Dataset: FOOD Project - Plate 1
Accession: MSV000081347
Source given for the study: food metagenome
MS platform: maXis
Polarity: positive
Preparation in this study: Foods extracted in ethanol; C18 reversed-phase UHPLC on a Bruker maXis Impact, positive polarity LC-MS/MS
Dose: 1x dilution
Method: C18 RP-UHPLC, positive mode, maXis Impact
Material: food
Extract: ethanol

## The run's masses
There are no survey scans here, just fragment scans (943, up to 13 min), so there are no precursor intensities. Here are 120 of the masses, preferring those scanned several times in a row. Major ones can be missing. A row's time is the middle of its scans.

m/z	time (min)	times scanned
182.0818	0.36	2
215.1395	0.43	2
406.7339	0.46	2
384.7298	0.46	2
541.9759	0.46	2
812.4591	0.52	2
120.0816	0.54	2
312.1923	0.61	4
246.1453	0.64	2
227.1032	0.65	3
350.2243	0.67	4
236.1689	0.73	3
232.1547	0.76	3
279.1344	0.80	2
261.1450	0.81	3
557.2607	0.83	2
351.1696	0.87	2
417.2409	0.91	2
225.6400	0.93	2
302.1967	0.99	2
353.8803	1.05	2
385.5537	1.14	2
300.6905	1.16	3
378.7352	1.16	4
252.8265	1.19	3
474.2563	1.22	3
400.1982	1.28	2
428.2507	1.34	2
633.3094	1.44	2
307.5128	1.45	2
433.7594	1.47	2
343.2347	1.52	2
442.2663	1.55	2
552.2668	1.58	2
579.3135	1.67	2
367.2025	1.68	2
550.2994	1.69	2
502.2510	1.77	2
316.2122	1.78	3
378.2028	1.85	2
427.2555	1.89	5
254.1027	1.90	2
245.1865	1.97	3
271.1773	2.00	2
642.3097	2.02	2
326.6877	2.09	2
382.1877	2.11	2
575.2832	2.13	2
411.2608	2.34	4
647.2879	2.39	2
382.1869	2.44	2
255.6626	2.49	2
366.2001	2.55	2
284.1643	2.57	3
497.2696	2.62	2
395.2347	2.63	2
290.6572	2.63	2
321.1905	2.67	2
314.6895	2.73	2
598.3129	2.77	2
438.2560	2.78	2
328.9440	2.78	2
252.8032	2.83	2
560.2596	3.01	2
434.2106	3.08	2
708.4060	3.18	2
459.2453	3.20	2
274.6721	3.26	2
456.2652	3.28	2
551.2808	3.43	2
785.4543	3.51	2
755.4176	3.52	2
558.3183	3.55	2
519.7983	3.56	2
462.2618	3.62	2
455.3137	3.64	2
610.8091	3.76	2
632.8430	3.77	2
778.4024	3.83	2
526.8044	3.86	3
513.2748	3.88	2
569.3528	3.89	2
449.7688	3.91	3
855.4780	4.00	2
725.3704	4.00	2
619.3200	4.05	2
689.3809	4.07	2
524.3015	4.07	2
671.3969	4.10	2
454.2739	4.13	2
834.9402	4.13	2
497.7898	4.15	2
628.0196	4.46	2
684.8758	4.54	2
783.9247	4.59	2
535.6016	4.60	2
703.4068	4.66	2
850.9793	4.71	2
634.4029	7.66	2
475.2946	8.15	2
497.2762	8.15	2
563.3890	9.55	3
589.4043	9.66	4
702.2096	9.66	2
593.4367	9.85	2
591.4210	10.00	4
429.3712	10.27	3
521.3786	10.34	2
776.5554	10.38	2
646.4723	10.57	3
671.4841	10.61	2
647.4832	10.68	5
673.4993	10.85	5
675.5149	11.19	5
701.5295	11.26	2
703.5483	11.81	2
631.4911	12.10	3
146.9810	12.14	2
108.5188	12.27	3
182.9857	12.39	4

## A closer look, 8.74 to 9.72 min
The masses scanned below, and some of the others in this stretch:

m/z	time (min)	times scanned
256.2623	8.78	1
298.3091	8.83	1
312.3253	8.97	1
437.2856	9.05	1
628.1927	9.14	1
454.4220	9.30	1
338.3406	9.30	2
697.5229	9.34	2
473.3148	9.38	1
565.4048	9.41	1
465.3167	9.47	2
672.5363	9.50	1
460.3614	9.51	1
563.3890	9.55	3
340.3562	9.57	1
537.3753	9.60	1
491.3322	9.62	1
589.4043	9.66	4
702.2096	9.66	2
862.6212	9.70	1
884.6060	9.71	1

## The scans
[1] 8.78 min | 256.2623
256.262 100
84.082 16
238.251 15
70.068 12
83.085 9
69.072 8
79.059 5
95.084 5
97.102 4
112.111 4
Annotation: Ion C16H34NO+, likely [M+H]+ of C16H33NO; structure open.

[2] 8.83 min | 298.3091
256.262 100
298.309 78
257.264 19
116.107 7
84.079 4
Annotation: Ion C19H40NO+, likely [M+H]+ of C19H39NO; structure open.
Ranked candidates for C19H39NO [M+H]+: Hexadecanoic acid propylamide, CCCCCCCCCCCCCCCC(=O)NCCC 0.15; Palmitoylisopropylamide, CCCCCCCCCCCCCCCC(=O)NC(C)C 0.09; something else 0.76
Fragment ions: 298.309 C19H40NO+ (precursor); 256.262 C16H34NO+ (loss of C3H6); 116.107 C6H14NO+ (loss of C13H26)

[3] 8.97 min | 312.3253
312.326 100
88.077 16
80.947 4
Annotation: Ion C20H42NO+, likely [M+H]+ of C20H41NO; structure open. A better scan would help confirm this.
Ranked candidates for C20H41NO [M+H]+: 4-hexadecylmorpholine, CCCCCCCCCCCCCCCCN1CCOCC1 0.12; something else 0.88
Fragment ions: 312.326 C20H42NO+ (precursor); 88.077 C4H10NO+

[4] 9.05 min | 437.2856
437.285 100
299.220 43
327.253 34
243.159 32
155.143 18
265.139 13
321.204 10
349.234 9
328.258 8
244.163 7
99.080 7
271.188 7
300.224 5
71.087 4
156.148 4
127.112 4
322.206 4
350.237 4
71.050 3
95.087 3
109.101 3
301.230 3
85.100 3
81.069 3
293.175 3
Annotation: Tentative composition C23H42NaO6+.
Fragment ions: 437.285 C23H42NaO6+ (precursor); 321.204 C17H30NaO4+ (loss of C6H12O2); 293.175 C15H26NaO4+ (loss of C8H16O2); 271.188 C13H28NaO4+ (loss of C10H14O2); 265.139 C13H22NaO4+ (loss of C10H20O2); 155.143 C10H19O+; 127.112 C8H15O+; 109.101 C8H13+; 99.080 C6H11O+; 95.087 C7H11+; 85.100 C6H13+; 71.087 C5H11+; 71.050 C4H7O+

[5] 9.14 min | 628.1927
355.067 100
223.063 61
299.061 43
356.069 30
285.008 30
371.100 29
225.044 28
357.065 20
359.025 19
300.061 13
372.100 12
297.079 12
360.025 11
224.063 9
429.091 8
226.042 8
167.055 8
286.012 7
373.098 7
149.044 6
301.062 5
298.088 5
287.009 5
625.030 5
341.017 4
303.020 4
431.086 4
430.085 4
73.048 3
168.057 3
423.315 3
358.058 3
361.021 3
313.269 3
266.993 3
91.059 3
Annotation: Likely siloxane background ion.

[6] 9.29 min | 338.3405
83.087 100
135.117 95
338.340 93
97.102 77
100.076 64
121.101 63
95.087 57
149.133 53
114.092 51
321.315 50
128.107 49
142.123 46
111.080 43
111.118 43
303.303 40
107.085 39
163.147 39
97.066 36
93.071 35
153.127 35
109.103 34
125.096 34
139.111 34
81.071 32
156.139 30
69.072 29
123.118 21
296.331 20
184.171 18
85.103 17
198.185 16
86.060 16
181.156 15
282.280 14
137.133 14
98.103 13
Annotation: Ion C22H44NO+, likely [M+H]+ of C22H43NO; structure open. A better scan would help confirm this.
Fragment ions: 338.340 C22H44NO+ (precursor); 321.315 C22H41O+ (loss of NH3); 303.303 C22H39+ (loss of H2O + NH3); 296.331 C20H42N+ (loss of C2H2O); 282.280 C18H36NO+ (loss of C4H8); 198.185 C12H24NO+ (loss of C10H20); 184.171 C11H22NO+ (loss of C11H22); 163.147 C12H19+; 156.139 C9H18NO+ (loss of C13H26); 153.127 C10H17O+ (loss of C12H27N); 149.133 C11H17+; 142.123 C8H16NO+ (loss of C14H28); 139.111 C9H15O+ (loss of C13H29N); 137.133 C10H17+; 135.117 C10H15+; 128.107 C7H14NO+; 125.096 C8H13O+; 123.118 C9H15+; 121.101 C9H13+; 114.092 C6H12NO+; 111.118 C8H15+; 111.080 C7H11O+; 109.103 C8H13+; 107.085 C8H11+; 100.076 C5H10NO+; 97.102 C7H13+; 97.066 C6H9O+; 95.087 C7H11+; 93.071 C7H9+; 86.060 C4H8NO+; 85.103 C6H13+; 83.087 C6H11+; 81.071 C6H9+; 69.072 C5H9+

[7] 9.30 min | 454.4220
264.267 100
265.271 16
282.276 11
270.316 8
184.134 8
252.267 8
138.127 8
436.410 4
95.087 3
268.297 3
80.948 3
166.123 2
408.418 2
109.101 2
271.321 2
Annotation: Tentatively the lipid Cer 28:1;O2 (C28H55NO3, [M+H]+).
Fragment ions: 270.316 C18H40N+ (loss of C10H16O3); 264.267 C18H34N+ (loss of C10H22O3); 252.267 C17H34N+; 184.134 C10H18NO2+; 138.127 C9H16N+

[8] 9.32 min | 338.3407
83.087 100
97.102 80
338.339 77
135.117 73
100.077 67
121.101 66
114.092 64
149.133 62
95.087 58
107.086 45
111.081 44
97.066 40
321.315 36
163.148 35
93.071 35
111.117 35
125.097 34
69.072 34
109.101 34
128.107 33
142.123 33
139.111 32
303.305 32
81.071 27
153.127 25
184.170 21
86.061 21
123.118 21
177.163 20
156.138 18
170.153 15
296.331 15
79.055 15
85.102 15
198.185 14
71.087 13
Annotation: Ion C22H44NO+, likely [M+H]+ of C22H43NO; structure open. A better scan would help confirm this.
Fragment ions: 338.339 C22H44NO+ (precursor); 321.315 C22H41O+ (loss of NH3); 303.305 C22H39+ (loss of H2O + NH3); 296.331 C20H42N+ (loss of C2H2O); 198.185 C12H24NO+ (loss of C10H20); 184.170 C11H22NO+ (loss of C11H22); 177.163 C13H21+; 170.153 C10H20NO+ (loss of C12H24); 163.148 C12H19+; 156.138 C9H18NO+ (loss of C13H26); 153.127 C10H17O+ (loss of C12H27N); 149.133 C11H17+; 142.123 C8H16NO+ (loss of C14H28); 139.111 C9H15O+ (loss of C13H29N); 135.117 C10H15+; 128.107 C7H14NO+; 125.097 C8H13O+; 123.118 C9H15+; 121.101 C9H13+; 114.092 C6H12NO+; 111.117 C8H15+; 111.081 C7H11O+; 109.101 C8H13+; 107.086 C8H11+; 100.077 C5H10NO+; 97.102 C7H13+; 97.066 C6H9O+; 95.087 C7H11+; 93.071 C7H9+; 86.061 C4H8NO+; 85.102 C6H13+; 83.087 C6H11+; 81.071 C6H9+; 79.055 C6H7+; 71.087 C5H11+; 69.072 C5H9+

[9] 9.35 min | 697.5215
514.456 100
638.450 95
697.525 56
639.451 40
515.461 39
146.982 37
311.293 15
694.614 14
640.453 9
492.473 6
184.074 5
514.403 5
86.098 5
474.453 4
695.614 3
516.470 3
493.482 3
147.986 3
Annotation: Ion C37H75N2NaO6P+, likely [M+Na]+ of C37H75N2O6P; structure open. Likely class: Sphingolipids.
Fragment ions: 697.525 C37H75N2NaO6P+ (precursor); 638.450 C34H66NNaO6P+ (loss of C3H9N); 311.293 C20H39O2+; 86.098 C5H12N+

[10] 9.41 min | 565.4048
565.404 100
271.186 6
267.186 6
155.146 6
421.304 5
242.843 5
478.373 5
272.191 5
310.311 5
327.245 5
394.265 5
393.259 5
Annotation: Tentative composition C31H58NaO7+. This ion alone may not settle the call.

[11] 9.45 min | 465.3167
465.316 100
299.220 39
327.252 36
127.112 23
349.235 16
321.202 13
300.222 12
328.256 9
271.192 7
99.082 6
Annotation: Tentative composition C25H46NaO6+.
Fragment ions: 465.316 C25H46NaO6+ (precursor); 349.235 C19H34NaO4+ (loss of C6H12O2); 321.202 C17H30NaO4+ (loss of C8H16O2); 271.192 C15H27O4+ (loss of C10H19NaO2); 127.112 C8H15O+; 99.082 C6H11O+

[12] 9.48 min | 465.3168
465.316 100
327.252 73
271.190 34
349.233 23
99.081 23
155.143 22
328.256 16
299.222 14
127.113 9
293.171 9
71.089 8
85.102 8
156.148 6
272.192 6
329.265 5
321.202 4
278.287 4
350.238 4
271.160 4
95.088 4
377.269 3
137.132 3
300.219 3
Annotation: Tentative composition C25H46NaO6+.
Fragment ions: 465.316 C25H46NaO6+ (precursor); 349.233 C19H34NaO4+ (loss of C6H12O2); 321.202 C17H30NaO4+ (loss of C8H16O2); 293.171 C15H26NaO4+ (loss of C10H20O2); 155.143 C10H19O+; 127.113 C8H15O+; 99.081 C6H11O+; 95.088 C7H11+; 85.102 C6H13+

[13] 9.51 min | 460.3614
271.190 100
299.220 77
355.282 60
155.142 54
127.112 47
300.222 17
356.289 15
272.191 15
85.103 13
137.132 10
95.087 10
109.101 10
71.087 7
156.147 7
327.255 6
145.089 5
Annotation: Tentative composition C25H50NO6+.
Fragment ions: 355.282 C21H39O4+ (loss of C4H11NO2); 327.255 C19H35O4+ (loss of C6H15NO2); 299.220 C17H31O4+ (loss of C8H19NO2); 271.190 C15H27O4+ (loss of C10H23NO2); 155.142 C10H19O+; 137.132 C10H17+; 127.112 C8H15O+; 109.101 C8H13+; 95.087 C7H11+; 85.103 C6H13+; 71.087 C5H11+

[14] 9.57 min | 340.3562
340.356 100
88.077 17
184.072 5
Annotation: Ion C22H46NO+, likely [M+H]+ of C22H45NO; structure open. A better scan would help confirm this.
Ranked candidates for C22H45NO [M+H]+: 4-octadecylmorpholine, CCCCCCCCCCCCCCCCCCN1CCOCC1 0.11; something else 0.89
Fragment ions: 340.356 C22H46NO+ (precursor); 88.077 C4H10NO+

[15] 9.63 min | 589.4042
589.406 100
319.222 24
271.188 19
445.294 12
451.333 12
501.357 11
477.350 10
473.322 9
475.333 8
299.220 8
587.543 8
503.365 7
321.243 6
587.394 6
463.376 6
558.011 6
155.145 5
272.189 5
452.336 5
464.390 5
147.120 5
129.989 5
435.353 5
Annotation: Tentative composition C33H58NaO7+.
Fragment ions: 589.406 C33H58NaO7+ (precursor); 473.322 C27H46NaO5+ (loss of C6H12O2); 445.294 C25H42NaO5+ (loss of C8H16O2); 435.353 C27H47O4+ (loss of C6H11NaO3); 319.222 C18H32NaO3+; 155.145 C10H19O+

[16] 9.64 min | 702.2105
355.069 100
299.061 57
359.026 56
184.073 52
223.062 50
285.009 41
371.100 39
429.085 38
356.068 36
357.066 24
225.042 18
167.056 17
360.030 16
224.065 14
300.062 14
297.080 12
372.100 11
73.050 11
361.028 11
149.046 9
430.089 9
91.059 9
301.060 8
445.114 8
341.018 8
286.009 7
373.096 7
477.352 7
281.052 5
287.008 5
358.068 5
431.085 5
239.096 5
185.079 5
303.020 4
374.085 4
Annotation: Likely siloxane background ion.

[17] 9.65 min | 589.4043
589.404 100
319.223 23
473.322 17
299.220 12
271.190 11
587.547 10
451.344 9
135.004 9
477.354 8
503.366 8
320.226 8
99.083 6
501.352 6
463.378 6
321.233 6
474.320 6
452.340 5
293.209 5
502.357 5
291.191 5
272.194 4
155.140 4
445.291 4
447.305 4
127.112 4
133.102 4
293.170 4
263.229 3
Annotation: Tentative composition C33H58NaO7+.
Fragment ions: 589.404 C33H58NaO7+ (precursor); 501.352 C29H50NaO5+ (loss of C4H8O2); 473.322 C27H46NaO5+ (loss of C6H12O2); 447.305 C25H44NaO5+ (loss of C8H14O2); 445.291 C25H42NaO5+ (loss of C8H16O2); 319.223 C18H32NaO3+; 293.170 C15H26NaO4+; 291.191 C16H28NaO3+; 135.004 C5H4NaO3+; 133.102 C10H13+; 127.112 C8H15O+

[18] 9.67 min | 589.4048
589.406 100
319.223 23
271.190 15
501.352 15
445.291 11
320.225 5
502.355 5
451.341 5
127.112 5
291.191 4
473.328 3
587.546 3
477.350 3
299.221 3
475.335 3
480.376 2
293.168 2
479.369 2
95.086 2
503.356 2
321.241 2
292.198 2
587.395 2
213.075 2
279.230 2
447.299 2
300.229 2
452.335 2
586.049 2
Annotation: Tentative composition C33H58NaO7+.
Fragment ions: 589.406 C33H58NaO7+ (precursor); 501.352 C29H50NaO5+ (loss of C4H8O2); 475.335 C27H48NaO5+ (loss of C6H10O2); 473.328 C27H46NaO5+ (loss of C6H12O2); 445.291 C25H42NaO5+ (loss of C8H16O2); 319.223 C18H32NaO3+; 291.191 C16H28NaO3+; 127.112 C8H15O+; 95.086 C7H11+

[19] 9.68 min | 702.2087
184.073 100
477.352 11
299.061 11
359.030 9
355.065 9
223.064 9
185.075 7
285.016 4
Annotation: Likely siloxane background ion.

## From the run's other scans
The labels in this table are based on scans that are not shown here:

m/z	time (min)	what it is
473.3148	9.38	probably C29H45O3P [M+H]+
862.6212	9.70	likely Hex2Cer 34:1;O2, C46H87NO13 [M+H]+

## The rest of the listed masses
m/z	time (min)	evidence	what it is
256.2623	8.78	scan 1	probably C16H33NO [M+H]+
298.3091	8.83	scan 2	probably C19H39NO [M+H]+
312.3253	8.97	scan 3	probably C20H41NO [M+H]+
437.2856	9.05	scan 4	tentatively C23H42NaO6+
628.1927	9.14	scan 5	probably a siloxane background ion
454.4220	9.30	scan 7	tentatively Cer 28:1;O2, C28H55NO3 [M+H]+
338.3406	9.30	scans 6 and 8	probably C22H43NO [M+H]+
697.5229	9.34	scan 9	probably C37H75N2O6P [M+Na]+
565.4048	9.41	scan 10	tentatively C31H58NaO7+
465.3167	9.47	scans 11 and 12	tentatively C25H46NaO6+
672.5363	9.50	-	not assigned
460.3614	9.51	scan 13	tentatively C25H50NO6+
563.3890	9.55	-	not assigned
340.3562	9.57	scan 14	probably C22H45NO [M+H]+
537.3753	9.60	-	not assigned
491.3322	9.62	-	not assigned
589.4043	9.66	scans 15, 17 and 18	tentatively C33H58NaO7+
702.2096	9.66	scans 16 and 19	probably a siloxane background ion
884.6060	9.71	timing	probably [M+Na]+ of the molecule that gives 862.6212 (likely Hex2Cer 34:1;O2)

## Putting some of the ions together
- At 9.70 min, 2 masses probably come from one molecule, likely Hex2Cer 34:1;O2 (C46H87NO13): 862.6212 [M+H]+ and 884.6060 [M+Na]+.